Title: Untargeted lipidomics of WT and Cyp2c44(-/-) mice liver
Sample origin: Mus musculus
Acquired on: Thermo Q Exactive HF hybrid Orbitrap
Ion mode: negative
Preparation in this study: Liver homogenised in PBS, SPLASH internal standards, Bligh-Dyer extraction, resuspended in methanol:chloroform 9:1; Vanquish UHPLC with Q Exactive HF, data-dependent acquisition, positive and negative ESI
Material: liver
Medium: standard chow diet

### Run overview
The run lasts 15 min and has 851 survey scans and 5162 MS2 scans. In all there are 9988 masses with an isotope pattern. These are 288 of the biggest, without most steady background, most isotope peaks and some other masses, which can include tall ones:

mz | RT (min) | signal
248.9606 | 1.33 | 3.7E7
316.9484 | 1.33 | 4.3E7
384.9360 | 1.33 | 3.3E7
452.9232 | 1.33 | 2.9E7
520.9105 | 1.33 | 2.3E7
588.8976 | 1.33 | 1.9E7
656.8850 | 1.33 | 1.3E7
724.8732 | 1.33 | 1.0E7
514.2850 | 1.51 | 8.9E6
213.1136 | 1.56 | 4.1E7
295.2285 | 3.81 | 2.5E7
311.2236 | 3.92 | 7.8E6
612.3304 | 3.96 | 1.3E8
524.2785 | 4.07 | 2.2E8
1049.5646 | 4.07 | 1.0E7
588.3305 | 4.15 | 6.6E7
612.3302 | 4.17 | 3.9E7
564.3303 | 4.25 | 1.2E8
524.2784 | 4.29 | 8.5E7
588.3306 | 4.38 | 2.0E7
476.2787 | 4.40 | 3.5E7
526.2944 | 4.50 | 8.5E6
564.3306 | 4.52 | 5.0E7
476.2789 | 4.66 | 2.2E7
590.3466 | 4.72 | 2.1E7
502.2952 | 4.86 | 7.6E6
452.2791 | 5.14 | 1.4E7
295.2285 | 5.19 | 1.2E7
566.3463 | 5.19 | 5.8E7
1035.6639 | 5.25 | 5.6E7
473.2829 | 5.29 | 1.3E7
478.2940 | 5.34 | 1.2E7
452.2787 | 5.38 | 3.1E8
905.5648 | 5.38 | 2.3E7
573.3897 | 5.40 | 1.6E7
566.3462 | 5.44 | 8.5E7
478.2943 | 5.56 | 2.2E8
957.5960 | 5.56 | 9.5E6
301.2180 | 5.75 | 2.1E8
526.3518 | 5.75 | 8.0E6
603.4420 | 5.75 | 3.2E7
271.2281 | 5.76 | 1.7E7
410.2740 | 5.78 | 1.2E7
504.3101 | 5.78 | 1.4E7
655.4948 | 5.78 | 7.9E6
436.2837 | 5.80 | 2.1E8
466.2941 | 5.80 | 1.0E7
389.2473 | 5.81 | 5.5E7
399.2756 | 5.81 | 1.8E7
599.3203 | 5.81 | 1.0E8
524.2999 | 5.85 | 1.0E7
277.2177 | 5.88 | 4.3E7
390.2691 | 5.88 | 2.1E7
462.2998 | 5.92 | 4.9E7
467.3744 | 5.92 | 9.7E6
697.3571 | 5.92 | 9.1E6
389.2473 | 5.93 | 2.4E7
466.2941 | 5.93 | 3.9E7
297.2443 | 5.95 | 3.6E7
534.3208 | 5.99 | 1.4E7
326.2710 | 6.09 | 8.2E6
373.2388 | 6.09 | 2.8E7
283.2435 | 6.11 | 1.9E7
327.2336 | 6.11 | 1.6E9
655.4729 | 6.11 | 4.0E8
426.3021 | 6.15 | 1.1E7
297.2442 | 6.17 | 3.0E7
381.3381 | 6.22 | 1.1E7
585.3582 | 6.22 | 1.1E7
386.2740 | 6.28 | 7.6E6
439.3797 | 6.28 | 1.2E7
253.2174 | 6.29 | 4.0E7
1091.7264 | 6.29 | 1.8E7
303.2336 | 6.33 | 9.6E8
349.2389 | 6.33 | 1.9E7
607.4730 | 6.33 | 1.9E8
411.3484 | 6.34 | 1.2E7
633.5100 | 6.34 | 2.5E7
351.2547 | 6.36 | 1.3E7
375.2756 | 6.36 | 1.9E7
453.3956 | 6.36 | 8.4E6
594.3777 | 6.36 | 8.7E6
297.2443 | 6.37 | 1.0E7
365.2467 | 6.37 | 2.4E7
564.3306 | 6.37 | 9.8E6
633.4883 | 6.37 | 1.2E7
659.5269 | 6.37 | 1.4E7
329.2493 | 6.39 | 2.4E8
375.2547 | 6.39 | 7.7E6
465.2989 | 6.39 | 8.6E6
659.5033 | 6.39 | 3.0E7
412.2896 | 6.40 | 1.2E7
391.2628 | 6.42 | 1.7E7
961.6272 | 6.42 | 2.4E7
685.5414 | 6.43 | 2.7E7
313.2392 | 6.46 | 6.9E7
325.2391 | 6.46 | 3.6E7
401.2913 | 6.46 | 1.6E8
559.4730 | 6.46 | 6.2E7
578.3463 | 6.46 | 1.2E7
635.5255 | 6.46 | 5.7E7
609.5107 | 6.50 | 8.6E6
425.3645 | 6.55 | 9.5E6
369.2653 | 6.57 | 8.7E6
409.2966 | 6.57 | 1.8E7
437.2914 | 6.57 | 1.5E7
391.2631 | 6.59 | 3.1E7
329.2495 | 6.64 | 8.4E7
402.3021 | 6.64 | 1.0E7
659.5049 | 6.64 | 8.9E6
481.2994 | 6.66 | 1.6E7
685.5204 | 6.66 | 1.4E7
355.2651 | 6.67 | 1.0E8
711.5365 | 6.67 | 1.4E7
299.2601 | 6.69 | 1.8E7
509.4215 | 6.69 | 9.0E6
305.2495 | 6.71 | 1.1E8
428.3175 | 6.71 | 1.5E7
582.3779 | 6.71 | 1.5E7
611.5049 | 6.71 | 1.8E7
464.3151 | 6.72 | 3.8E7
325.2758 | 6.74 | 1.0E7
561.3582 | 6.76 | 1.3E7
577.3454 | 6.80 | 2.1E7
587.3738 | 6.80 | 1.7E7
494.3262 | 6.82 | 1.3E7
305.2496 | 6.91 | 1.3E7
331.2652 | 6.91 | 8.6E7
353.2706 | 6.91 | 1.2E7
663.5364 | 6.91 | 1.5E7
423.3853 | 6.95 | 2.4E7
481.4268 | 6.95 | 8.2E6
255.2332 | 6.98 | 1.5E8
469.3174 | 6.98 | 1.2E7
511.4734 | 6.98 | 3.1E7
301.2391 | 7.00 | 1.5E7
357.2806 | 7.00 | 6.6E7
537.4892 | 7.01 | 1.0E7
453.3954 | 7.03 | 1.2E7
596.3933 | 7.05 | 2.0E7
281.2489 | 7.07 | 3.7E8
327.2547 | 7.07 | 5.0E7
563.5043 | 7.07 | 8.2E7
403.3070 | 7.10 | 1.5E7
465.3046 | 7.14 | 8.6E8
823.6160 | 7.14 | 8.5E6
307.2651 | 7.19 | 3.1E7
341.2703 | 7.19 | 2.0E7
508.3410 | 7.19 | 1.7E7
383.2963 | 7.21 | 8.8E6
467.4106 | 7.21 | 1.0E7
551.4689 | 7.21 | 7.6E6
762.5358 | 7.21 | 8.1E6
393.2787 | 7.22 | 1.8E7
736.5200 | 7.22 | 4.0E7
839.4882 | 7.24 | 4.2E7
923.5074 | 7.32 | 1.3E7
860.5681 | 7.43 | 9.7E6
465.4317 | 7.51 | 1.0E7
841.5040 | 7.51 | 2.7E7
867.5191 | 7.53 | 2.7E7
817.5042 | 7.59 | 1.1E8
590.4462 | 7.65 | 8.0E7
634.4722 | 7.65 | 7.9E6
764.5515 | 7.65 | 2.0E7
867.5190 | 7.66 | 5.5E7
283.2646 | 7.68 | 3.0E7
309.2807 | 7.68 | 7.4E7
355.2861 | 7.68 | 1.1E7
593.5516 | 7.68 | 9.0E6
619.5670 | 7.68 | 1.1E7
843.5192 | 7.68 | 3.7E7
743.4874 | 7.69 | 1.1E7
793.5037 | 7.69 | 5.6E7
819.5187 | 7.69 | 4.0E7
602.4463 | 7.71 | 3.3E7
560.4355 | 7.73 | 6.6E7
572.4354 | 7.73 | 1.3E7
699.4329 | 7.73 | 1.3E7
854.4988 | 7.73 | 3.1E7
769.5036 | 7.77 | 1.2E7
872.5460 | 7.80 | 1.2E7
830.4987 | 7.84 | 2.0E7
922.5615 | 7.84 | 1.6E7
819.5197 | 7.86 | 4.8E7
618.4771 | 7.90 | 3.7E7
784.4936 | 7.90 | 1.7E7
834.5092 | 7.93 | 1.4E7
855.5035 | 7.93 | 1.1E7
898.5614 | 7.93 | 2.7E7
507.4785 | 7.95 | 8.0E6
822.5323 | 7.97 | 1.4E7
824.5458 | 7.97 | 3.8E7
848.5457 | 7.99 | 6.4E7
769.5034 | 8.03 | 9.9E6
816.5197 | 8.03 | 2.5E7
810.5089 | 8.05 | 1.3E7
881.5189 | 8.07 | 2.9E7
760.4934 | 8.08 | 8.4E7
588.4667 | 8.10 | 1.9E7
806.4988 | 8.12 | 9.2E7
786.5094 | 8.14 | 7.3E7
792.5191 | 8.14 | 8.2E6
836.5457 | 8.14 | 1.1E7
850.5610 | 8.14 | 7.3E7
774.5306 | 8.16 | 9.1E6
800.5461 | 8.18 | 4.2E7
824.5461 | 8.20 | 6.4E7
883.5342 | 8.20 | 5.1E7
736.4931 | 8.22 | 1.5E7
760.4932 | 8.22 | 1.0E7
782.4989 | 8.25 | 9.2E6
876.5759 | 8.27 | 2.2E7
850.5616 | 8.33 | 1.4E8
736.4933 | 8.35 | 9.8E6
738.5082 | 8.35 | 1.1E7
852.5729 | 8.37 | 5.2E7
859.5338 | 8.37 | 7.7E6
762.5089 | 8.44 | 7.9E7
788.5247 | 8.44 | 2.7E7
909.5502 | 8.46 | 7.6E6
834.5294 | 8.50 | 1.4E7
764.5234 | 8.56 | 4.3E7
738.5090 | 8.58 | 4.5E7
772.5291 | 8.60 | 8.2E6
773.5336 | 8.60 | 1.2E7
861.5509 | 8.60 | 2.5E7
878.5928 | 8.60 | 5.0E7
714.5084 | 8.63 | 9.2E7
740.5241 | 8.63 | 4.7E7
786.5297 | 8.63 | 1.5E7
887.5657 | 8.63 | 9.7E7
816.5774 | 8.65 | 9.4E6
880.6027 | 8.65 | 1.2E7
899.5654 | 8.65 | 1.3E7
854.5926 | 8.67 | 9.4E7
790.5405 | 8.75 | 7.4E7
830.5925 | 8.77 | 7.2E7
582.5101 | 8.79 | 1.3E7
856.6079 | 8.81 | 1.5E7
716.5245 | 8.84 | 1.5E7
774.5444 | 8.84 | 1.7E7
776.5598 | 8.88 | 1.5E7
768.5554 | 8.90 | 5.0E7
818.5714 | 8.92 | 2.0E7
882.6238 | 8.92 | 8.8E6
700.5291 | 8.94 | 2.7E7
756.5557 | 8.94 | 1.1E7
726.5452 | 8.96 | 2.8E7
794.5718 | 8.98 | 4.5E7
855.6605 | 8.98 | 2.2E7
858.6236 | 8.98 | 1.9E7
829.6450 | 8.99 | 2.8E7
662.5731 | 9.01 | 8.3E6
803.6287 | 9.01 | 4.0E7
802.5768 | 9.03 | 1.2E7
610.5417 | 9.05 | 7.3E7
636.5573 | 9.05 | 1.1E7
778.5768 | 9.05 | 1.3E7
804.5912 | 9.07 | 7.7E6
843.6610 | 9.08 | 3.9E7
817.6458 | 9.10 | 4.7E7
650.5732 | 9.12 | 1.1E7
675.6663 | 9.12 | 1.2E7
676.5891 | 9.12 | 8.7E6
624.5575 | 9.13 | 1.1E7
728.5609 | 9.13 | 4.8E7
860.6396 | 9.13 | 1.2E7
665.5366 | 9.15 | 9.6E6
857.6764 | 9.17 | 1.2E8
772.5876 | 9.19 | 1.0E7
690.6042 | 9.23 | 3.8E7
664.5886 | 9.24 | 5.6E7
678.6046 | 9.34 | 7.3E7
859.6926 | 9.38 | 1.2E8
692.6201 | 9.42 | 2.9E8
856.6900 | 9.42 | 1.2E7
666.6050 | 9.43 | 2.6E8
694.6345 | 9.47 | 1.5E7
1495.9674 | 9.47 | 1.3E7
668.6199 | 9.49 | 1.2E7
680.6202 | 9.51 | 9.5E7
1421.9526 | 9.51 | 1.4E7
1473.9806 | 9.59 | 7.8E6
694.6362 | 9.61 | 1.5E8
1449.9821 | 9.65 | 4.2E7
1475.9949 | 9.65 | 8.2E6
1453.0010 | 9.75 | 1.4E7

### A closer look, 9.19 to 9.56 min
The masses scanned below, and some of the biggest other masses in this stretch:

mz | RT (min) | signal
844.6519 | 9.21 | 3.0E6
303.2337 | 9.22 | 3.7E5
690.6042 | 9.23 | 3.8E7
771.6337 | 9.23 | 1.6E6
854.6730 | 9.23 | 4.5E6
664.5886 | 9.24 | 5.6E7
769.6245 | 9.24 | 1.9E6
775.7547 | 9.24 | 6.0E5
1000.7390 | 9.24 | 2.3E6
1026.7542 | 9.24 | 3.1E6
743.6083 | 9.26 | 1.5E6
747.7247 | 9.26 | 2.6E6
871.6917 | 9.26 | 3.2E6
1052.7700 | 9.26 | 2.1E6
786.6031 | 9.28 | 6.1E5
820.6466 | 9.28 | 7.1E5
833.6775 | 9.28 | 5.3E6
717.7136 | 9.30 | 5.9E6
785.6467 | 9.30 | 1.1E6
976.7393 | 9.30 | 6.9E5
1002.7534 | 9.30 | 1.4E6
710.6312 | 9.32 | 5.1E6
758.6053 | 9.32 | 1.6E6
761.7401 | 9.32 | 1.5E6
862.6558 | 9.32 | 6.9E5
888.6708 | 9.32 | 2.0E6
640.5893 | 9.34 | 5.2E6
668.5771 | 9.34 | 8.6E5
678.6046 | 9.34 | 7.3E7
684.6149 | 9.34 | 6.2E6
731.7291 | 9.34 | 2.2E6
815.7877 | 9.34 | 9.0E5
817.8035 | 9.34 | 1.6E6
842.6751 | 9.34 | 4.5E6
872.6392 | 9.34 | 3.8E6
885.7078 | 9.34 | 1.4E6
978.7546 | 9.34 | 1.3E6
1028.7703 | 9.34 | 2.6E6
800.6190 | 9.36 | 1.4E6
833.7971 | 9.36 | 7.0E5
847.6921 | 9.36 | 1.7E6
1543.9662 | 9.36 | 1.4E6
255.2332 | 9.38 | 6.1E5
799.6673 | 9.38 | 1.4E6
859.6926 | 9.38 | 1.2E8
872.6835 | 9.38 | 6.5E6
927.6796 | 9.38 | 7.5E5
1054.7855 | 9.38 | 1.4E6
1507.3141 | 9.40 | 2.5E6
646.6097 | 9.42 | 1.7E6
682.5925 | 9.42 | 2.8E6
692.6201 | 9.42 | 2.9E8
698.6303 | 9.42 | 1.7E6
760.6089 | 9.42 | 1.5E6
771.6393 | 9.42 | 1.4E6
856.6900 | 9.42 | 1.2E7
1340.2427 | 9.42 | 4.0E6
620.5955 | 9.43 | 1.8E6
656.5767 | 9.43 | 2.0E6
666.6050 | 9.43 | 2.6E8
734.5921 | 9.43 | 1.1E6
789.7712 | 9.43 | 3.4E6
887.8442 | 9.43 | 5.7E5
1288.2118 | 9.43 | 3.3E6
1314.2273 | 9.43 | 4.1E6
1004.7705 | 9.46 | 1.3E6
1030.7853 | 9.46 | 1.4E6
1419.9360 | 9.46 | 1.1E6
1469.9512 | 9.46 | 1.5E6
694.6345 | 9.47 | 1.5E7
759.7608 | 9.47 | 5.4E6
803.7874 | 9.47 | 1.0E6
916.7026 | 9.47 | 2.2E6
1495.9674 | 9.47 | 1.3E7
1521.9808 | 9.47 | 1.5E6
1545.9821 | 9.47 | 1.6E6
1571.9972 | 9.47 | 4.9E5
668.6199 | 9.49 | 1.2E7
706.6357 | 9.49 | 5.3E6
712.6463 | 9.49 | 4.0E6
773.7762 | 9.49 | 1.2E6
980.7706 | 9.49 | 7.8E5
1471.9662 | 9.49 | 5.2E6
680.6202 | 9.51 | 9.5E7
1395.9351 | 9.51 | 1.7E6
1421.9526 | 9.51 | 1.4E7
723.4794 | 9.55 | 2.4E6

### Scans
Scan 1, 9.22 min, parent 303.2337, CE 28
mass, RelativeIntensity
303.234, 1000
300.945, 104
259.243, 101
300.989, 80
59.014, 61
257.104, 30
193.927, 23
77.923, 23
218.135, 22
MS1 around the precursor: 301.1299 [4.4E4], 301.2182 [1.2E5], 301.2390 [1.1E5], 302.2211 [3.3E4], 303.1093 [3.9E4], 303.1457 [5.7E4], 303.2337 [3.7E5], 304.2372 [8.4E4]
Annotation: Mass differences fit CO2 to 259.243. Ion formula probably C20H31O2-. May be an in-source fragment.

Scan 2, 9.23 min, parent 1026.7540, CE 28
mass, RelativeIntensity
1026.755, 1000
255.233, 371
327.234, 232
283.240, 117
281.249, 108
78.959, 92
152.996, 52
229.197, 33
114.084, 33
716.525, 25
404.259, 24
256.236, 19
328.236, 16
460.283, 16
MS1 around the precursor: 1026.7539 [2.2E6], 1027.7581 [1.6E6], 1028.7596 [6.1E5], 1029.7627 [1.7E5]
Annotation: Likely formula C61H106NO9P ([M-H]-, ion C61H105NO9P-). Confidence 0.84.

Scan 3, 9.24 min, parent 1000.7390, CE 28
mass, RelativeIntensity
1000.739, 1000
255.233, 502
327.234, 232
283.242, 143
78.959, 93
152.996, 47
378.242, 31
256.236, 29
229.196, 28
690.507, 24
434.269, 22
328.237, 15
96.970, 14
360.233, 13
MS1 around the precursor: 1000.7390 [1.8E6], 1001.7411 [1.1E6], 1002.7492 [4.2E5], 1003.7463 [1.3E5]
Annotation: Tentatively CCC=CCC=CCC=CCC=CCC=CCC=CCCC(=O)OC(COC(=O)CCCCCCCCCCCCCCC)COP(=O)(O)OCCNC(=O)CCCCCCCCCCCCCCC or a related isomer (C59H104NO9P, [M-H]-). Confidence 0.55.

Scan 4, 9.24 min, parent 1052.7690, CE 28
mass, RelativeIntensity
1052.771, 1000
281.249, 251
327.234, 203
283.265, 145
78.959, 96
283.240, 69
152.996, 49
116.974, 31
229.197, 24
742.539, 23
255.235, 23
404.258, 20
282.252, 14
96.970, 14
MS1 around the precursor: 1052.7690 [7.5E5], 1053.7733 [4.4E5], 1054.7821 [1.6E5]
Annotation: Ion formula probably C63H107NO9P-. Confidence 0.55.

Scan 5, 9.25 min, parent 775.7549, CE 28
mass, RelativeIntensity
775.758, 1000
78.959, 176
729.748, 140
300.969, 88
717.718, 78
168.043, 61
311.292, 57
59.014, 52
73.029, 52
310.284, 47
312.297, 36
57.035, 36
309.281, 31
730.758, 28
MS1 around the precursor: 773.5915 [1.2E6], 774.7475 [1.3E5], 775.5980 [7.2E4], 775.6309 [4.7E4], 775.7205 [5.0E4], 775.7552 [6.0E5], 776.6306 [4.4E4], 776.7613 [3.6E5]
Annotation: Mass differences fit CH2O2 to 729.748. Ion formula probably C51H99O4-. This scan alone may not settle the call.

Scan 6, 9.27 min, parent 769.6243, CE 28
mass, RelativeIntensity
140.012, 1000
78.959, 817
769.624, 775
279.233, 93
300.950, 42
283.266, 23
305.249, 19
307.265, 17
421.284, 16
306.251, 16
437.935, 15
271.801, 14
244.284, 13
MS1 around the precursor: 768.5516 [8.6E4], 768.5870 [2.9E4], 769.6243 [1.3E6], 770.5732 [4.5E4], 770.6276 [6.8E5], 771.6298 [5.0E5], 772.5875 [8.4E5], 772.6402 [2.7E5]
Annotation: Probably PE-Cer 42:2;O2, C44H87N2O6P, as [M-H]-. Confidence 0.84.

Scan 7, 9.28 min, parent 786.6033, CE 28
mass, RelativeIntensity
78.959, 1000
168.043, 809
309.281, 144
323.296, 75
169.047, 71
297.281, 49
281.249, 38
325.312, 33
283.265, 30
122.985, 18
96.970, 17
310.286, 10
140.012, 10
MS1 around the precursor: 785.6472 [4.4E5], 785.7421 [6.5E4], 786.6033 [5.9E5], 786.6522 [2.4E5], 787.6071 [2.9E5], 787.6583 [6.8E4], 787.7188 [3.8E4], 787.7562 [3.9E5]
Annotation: Ion formula probably C44H85NO8P-. Confidence 0.74.

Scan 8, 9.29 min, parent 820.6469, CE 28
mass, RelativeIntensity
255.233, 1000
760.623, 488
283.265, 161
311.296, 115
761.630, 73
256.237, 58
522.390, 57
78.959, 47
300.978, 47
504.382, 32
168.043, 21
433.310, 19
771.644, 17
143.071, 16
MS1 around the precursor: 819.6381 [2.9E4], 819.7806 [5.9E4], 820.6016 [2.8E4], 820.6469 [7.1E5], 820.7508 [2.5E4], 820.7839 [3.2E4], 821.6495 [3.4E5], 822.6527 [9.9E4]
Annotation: Mass differences fit C2H4O2 to 760.623. Tentatively the lipid PC O-36:0 (C44H90NO7P, [M+HCOO]-). Confidence 0.62.

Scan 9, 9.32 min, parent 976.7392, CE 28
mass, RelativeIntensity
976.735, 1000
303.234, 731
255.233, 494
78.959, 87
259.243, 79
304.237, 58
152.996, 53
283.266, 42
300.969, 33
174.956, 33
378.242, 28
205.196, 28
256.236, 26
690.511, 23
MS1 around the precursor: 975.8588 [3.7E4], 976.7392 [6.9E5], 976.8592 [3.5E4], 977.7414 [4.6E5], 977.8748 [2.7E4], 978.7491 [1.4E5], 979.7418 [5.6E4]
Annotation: Likely formula C57H104NO9P ([M-H]-, ion C57H103NO9P-). Confidence 0.98.

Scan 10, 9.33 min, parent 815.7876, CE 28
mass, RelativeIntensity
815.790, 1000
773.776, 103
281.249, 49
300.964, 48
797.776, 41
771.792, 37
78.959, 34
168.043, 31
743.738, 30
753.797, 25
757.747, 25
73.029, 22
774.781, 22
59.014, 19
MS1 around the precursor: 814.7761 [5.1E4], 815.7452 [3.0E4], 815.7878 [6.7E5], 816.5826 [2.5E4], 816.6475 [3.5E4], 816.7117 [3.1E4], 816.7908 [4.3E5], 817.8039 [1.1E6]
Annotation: Mass differences fit H2O to 797.776, C2H2O to 773.776. Ion formula probably C54H103O4-. This scan alone may not settle the call.

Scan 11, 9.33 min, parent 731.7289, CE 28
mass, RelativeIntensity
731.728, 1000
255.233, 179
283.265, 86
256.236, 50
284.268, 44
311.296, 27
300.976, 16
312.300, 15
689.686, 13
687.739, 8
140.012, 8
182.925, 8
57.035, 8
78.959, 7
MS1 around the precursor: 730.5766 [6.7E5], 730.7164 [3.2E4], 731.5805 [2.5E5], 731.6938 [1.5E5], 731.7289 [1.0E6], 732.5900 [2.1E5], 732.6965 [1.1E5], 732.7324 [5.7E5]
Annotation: Tentative formulas, best first: C49H95O3- 0.74. The first would be C49H96O3 as [M-H]-.

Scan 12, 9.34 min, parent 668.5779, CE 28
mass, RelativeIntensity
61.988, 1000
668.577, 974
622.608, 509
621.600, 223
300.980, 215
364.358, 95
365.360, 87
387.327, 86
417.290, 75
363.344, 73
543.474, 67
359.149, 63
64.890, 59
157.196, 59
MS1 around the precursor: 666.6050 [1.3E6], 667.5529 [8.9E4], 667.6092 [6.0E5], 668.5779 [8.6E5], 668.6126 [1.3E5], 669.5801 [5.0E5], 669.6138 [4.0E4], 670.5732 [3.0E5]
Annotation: Ion formula probably C41H79ClNO3-. This ion alone may not settle the call. Confidence 0.61.

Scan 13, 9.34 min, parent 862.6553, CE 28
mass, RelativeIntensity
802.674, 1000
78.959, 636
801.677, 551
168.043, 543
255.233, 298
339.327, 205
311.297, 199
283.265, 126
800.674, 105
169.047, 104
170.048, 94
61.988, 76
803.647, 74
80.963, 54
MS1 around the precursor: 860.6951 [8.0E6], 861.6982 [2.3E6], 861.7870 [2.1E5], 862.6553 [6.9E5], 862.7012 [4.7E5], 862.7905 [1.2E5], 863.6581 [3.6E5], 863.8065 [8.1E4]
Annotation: Ion formula probably C47H93NO10P-. Confidence 0.67.

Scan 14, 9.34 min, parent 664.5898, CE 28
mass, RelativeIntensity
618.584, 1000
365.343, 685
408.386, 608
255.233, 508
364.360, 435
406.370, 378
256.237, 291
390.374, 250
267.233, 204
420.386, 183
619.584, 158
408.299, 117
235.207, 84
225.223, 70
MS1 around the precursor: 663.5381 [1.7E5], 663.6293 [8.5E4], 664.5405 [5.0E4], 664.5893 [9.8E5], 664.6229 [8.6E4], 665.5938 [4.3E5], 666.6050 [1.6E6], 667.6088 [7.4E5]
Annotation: The ion is C41H78NO5-. Confidence 0.97.

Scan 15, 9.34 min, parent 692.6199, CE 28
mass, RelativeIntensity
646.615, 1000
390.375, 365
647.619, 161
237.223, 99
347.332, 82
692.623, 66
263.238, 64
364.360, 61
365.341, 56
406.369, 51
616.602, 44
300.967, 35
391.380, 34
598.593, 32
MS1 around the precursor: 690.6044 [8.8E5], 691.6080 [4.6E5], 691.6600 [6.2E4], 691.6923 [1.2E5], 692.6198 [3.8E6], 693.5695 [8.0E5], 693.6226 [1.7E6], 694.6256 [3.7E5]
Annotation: The ion is C43H82NO5-. Confidence 1.00.

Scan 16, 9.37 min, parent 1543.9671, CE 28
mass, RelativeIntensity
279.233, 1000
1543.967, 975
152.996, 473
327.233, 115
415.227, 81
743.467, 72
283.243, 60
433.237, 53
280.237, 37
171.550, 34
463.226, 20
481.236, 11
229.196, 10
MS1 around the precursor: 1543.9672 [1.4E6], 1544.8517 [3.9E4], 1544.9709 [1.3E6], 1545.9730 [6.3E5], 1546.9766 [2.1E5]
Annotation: Likely formula C89H142O17P2 ([M-H]-, ion C89H141O17P2-). Confidence 0.73.

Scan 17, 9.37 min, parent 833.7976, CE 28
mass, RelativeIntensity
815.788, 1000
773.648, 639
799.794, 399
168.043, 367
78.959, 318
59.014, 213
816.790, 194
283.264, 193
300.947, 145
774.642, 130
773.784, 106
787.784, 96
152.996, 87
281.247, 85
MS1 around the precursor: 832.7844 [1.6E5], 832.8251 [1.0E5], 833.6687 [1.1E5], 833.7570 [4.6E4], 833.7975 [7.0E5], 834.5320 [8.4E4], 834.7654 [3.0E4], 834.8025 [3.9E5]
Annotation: Mass differences fit H2O to 815.788. Small ions: 59.014 C2H3O2-.

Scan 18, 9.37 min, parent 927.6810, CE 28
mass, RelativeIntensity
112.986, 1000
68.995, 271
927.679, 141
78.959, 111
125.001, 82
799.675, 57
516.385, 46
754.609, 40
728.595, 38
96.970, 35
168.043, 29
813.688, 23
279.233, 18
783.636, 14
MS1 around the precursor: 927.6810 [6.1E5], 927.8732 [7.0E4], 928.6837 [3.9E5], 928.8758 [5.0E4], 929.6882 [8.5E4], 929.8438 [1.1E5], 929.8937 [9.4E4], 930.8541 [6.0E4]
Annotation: Ion formula probably C49H97N2NaO10P-. This ion alone may not settle the call. Confidence 0.63.

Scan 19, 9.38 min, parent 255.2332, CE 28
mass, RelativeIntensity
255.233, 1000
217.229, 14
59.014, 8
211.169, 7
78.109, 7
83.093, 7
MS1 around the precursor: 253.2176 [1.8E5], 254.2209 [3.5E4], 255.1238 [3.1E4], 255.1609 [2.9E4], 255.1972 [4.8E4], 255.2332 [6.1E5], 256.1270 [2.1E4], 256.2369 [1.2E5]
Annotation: Ion formula probably C16H31O2-. May be an in-source fragment.

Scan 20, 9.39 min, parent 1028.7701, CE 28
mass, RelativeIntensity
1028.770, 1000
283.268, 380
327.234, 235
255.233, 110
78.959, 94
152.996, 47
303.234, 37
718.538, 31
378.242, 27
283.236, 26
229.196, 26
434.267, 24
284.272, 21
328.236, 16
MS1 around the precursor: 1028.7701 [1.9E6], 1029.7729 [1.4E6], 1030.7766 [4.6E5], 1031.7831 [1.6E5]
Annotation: The ion is C61H107NO9P-. Confidence 0.90. Likely class: Glycerophospholipids.

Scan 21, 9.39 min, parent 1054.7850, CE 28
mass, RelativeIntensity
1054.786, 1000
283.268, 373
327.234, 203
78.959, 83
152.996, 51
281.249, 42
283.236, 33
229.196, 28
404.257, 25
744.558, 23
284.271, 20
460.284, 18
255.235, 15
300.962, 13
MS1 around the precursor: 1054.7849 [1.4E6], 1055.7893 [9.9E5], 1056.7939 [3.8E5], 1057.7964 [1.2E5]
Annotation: Likely formula C63H110NO9P ([M-H]-, ion C63H109NO9P-). Confidence 0.90. Likely class: Glycerophospholipids.
Possible structures for C63H110NO9P [M-H]- (probability): CCC=CCC=CCC=CCC=CCC=CCC=CCCC(=O)OC(COC(=O)CCCCCCCCCCCCCCCCC)COP(=O)(O)OCCNC(=O)CCCCCCCCCC=CCCCCCC (0.43); CCC=CCC=CCC=CCC=CCC=CCC=CCCC(=O)OCC(COP(=O)(O)OCCNC(=O)CCCCCCCC=CCCCCCCCC)OC(=O)CCCCCCCCCCCCCCCCC (0.10); not listed (0.47)

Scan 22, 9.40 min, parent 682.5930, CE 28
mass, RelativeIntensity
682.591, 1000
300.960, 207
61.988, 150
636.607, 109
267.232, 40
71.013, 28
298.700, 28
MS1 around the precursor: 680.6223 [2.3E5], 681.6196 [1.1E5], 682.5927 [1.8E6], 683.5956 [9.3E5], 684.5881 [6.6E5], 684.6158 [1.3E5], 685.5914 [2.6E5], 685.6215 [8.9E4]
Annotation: Elutes with scan 15, and the two masses fit one molecule, C42H81NO3, as [M+HCOO]- there and [M+Cl]- here. From this scan alone: Likely inorganic or metal-containing ion. This scan alone may not settle the call. Confidence 0.78.

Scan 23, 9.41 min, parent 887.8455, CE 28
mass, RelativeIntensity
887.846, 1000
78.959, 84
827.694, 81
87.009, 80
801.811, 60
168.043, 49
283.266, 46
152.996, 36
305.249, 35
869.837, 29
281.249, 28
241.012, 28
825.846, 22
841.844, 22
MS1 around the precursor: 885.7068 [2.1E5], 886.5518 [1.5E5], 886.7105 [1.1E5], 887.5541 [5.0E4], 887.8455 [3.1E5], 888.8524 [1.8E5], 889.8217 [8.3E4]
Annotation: Mass differences fit H2O to 869.837. Small ions: 87.009 C3H3O3-.

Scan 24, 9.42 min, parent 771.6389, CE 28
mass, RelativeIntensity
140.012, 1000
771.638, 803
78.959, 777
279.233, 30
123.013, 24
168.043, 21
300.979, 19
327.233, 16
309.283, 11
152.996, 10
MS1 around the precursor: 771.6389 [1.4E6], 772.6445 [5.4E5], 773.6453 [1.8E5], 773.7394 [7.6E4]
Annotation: Likely formula C44H89N2O6P ([M-H]-, ion C44H88N2O6P-). Confidence 0.89. Likely class: Organic phosphoric acids and derivatives.

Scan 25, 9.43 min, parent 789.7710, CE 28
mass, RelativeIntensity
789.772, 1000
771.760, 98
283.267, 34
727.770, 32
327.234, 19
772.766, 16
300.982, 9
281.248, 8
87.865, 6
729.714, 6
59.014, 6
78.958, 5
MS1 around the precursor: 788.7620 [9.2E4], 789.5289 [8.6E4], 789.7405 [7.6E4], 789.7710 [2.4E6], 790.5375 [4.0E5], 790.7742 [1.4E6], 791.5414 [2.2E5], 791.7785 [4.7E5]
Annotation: Mass differences fit H2O to 771.760. Likely formula C52H102O4 ([M-H]-, ion C52H101O4-). Confidence 0.83. Likely class: Fatty Acyls.
Possible structures for C52H102O4 [M-H]- (probability): dopentacontanedioic acid, O=C(O)CCCCCCCCCCCCCCCCCCCCCCCCCCCCCCCCCCCCCCCCCCCCCCCCCCC(=O)O (0.13); 2,2-bis(20-methylhenicosyl)octanedioic acid, CC(C)CCCCCCCCCCCCCCCCCCCC(CCCCCCCCCCCCCCCCCCCC(C)C)(CCCCCC(=O)O)C(=O)O (0.06); not listed (0.81)

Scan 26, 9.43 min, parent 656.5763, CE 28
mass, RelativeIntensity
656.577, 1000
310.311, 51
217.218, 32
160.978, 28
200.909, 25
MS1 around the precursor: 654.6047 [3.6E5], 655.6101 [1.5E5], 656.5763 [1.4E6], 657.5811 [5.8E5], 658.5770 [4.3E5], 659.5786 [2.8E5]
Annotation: Ion formula probably C40H79ClNO3-. This ion alone may not settle the call. Confidence 0.88.

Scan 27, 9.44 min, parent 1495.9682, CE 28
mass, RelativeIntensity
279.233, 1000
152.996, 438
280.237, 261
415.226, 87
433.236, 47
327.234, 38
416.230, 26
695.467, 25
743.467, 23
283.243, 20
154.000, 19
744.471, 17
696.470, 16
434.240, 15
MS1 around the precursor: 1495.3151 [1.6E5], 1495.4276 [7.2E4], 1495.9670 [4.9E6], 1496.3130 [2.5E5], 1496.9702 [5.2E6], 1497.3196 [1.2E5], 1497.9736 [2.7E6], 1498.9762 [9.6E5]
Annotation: Likely formula C85H142O17P2 ([M-H]-, ion C85H141O17P2-). Confidence 0.74. Likely class: Glycerophospholipids.

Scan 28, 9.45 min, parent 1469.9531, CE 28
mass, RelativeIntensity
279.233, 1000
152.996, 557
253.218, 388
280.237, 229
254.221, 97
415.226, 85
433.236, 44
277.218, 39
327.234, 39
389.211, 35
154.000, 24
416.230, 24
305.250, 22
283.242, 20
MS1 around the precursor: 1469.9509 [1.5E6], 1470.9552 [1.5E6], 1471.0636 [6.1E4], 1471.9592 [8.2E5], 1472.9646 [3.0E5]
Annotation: Tentatively the lipid CL 74:11 (C83H140O17P2, [M-H]-). Confidence 0.56.

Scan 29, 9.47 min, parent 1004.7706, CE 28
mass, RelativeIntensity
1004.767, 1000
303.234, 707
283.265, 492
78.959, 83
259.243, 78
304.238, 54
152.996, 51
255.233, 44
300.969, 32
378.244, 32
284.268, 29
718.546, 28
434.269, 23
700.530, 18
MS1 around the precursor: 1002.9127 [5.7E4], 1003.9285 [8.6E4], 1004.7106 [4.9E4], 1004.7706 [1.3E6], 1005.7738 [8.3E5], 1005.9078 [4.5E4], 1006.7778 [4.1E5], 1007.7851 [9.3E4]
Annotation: Likely formula C59H108NO9P ([M-H]-, ion C59H107NO9P-). Confidence 0.98. Likely class: Glycerophospholipids.

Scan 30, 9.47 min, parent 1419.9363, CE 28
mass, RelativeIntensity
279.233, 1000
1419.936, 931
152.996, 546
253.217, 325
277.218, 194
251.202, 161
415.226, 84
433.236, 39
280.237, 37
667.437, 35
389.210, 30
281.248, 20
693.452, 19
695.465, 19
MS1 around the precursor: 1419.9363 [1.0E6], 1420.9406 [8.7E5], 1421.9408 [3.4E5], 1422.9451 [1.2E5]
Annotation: Likely formula C79H138O17P2 ([M-H]-, ion C79H137O17P2-). Confidence 0.90. Likely class: Glycerophospholipids.

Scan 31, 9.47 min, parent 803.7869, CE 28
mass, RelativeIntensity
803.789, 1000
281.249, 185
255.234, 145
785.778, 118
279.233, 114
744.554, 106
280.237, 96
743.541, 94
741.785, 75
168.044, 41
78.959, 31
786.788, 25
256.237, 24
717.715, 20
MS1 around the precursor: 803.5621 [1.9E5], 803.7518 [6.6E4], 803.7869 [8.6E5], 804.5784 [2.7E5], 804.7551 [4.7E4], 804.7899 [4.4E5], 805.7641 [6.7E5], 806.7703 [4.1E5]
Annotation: Mass differences fit H2O to 785.778. Likely formula C53H104O4 ([M-H]-, ion C53H103O4-). Confidence 0.73.
Possible structures for C53H104O4 [M-H]- (probability): tripentacontanedioic acid, O=C(O)CCCCCCCCCCCCCCCCCCCCCCCCCCCCCCCCCCCCCCCCCCCCCCCCCCCC(=O)O (0.26); 2,2-bis(20-methylhenicosyl)nonanedioic acid, CC(C)CCCCCCCCCCCCCCCCCCCC(CCCCCCCCCCCCCCCCCCCC(C)C)(CCCCCCC(=O)O)C(=O)O (0.14); not listed (0.60)

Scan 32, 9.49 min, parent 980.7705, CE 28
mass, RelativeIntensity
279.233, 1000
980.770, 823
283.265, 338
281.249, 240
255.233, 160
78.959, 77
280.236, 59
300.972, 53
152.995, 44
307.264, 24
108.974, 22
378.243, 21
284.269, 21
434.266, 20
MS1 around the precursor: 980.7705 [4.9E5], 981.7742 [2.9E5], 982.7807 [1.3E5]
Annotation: Likely formula C57H108NO9P ([M-H]-, ion C57H107NO9P-). Confidence 0.81.
Possible structures for C57H108NO9P [M-H]- (probability): CCCCCC=CCC=CCCCCCCCC(=O)OCC(COP(=O)(O)OCCNC(=O)CCCCCCCCCCCCCCC)OC(=O)CCCCCCCCCCCCCCCCC (0.15); not listed (0.85)

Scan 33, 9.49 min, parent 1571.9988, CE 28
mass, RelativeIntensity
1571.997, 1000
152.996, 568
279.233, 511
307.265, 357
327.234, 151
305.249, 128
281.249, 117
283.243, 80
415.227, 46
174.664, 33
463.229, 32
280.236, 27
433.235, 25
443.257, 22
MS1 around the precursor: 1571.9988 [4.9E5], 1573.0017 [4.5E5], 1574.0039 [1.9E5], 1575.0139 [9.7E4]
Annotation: Ion formula probably C91H145O17P2-. Confidence 0.59. Likely class: Glycerophospholipids.

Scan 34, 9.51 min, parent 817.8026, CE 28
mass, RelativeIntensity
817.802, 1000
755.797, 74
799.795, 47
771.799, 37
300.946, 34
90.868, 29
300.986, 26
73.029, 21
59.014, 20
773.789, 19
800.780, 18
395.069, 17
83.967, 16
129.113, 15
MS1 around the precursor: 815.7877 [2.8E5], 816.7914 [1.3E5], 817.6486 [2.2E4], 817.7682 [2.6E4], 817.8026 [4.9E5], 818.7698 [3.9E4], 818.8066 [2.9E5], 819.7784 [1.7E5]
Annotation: Mass differences fit CH2O2 to 771.799. Ion formula probably C54H105O4-.

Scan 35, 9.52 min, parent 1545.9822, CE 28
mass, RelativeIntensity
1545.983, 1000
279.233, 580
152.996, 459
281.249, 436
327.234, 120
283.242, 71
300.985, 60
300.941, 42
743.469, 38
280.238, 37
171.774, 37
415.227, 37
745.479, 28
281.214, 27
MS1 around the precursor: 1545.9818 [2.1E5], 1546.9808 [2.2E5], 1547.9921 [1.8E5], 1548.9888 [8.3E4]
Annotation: Ion formula probably C89H143O17P2-. Confidence 0.51.

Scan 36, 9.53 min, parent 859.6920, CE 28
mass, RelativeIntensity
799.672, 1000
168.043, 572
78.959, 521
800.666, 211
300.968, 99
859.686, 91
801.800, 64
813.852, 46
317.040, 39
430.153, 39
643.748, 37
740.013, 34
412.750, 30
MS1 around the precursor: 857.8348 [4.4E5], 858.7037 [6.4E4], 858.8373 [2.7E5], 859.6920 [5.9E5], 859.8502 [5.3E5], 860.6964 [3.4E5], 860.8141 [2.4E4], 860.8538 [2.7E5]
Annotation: Level 3: SM 42:1;O2 | C47H95N2O6P | [M+HCOO]-.

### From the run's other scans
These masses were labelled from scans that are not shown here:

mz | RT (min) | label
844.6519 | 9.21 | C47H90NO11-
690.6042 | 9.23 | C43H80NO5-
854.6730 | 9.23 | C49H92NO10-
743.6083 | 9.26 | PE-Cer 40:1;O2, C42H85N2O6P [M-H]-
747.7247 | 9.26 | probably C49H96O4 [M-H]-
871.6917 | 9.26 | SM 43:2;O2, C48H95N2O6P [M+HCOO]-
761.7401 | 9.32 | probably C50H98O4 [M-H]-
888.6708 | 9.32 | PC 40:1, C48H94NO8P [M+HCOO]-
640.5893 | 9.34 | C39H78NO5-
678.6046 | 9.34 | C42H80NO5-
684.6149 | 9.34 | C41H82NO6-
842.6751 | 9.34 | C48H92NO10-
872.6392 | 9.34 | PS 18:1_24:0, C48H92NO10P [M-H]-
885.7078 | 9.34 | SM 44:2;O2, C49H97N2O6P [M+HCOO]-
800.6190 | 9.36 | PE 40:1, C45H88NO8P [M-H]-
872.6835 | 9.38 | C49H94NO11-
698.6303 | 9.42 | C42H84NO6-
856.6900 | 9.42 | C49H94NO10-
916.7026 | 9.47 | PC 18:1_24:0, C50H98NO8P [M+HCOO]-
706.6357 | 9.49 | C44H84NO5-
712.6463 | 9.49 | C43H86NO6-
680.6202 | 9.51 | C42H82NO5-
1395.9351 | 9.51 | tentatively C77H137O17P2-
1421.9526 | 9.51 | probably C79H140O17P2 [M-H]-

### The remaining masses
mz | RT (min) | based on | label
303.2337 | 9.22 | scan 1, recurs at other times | tentatively C20H31O2- (perhaps background, or a peak's tail)
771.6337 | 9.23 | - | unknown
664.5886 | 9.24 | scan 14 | C41H78NO5-
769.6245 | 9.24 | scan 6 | likely PE-Cer 42:2;O2, C44H87N2O6P [M-H]-
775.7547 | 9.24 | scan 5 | tentatively C51H99O4-
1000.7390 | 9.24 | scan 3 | tentatively CCC=CCC=CCC=CCC=CCC=CCC=CCCC(=O)OC(COC(=O)CCCCCCCCCCCCCCC)COP(=O)(O)OCCNC(=O)CCCCCCCCCCCCCCC or an isomer, C59H104NO9P [M-H]-
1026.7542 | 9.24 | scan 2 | probably C61H106NO9P [M-H]-
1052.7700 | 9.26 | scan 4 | tentatively C63H107NO9P-
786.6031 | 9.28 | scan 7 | tentatively C44H85NO8P-
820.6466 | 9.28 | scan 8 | tentatively PC O-36:0, C44H90NO7P [M+HCOO]-
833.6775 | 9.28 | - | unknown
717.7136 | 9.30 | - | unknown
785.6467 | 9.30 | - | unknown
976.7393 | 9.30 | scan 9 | probably C57H104NO9P [M-H]-
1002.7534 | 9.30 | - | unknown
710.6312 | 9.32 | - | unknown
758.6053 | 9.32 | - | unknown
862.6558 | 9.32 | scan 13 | tentatively C47H93NO10P-
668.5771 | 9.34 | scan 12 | tentatively C41H79ClNO3-
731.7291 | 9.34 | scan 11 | unknown
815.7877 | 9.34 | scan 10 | tentatively C54H103O4-
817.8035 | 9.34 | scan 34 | tentatively C54H105O4-
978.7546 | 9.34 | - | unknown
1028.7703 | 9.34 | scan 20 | C61H107NO9P-
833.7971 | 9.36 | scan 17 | unknown
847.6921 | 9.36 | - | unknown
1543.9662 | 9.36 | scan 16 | probably C89H142O17P2 [M-H]-
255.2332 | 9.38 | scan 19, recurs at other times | tentatively C16H31O2- (perhaps background, or a peak's tail)
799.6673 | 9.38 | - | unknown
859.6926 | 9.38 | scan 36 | SM 42:1;O2, C47H95N2O6P [M+HCOO]-
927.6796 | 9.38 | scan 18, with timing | probably [M+HCOO+HCOONa]- of the molecule that gives 859.6926 (SM 42:1;O2)
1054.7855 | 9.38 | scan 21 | probably C63H110NO9P [M-H]-
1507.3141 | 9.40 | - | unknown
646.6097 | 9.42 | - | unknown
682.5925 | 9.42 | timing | probably [M+Cl]- of the molecule that gives 692.6201 (C42H81NO3)
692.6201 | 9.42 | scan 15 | C43H82NO5-, which with 682.5925 and 760.6089 fits [M+HCOO]- of C42H81NO3
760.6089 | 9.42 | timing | probably [M+HCOO+HCOONa]- of the molecule that gives 692.6201 (C42H81NO3)
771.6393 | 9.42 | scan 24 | probably C44H89N2O6P [M-H]-
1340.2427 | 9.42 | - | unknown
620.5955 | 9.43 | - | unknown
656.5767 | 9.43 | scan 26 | tentatively C40H79ClNO3-, which with 666.6050 and 734.5921 fits [M+Cl]- of C40H79NO3
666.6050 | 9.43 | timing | probably [M+HCOO]- of the molecule that gives 656.5767 (tentatively C40H79NO3)
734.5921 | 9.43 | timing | probably [M+CF3COO]- of the molecule that gives 656.5767 (tentatively C40H79NO3)
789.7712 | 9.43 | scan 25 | probably C52H102O4 [M-H]-
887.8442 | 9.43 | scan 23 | unknown
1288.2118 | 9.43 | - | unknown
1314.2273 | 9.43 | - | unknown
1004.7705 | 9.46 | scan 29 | probably C59H108NO9P [M-H]-
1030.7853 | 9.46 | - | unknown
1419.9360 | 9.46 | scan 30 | probably C79H138O17P2 [M-H]-
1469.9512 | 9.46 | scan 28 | tentatively CL 74:11, C83H140O17P2 [M-H]-
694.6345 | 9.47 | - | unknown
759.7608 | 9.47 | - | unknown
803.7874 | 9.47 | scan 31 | probably C53H104O4 [M-H]-
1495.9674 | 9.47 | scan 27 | probably C85H142O17P2 [M-H]-
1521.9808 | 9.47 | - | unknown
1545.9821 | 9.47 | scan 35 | tentatively C89H143O17P2-
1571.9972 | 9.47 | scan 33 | tentatively C91H145O17P2-
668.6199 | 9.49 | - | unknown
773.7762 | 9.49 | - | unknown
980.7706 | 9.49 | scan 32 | probably C57H108NO9P [M-H]-
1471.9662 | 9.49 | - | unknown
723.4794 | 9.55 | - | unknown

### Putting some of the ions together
- At 9.38 min, 2 masses probably come from one molecule, SM 42:1;O2 (C47H95N2O6P): 859.6926 [M+HCOO]- and 927.6796 [M+HCOO+HCOONa]-.
- At 9.42 min, 3 masses probably come from one molecule, C42H81NO3: 692.6201 [M+HCOO]-, 682.5925 [M+Cl]- and 760.6089 [M+HCOO+HCOONa]-.
- At 9.43 min, 3 masses probably come from one molecule, C40H79NO3: 656.5767 [M+Cl]-, 666.6050 [M+HCOO]- and 734.5921 [M+CF3COO]-.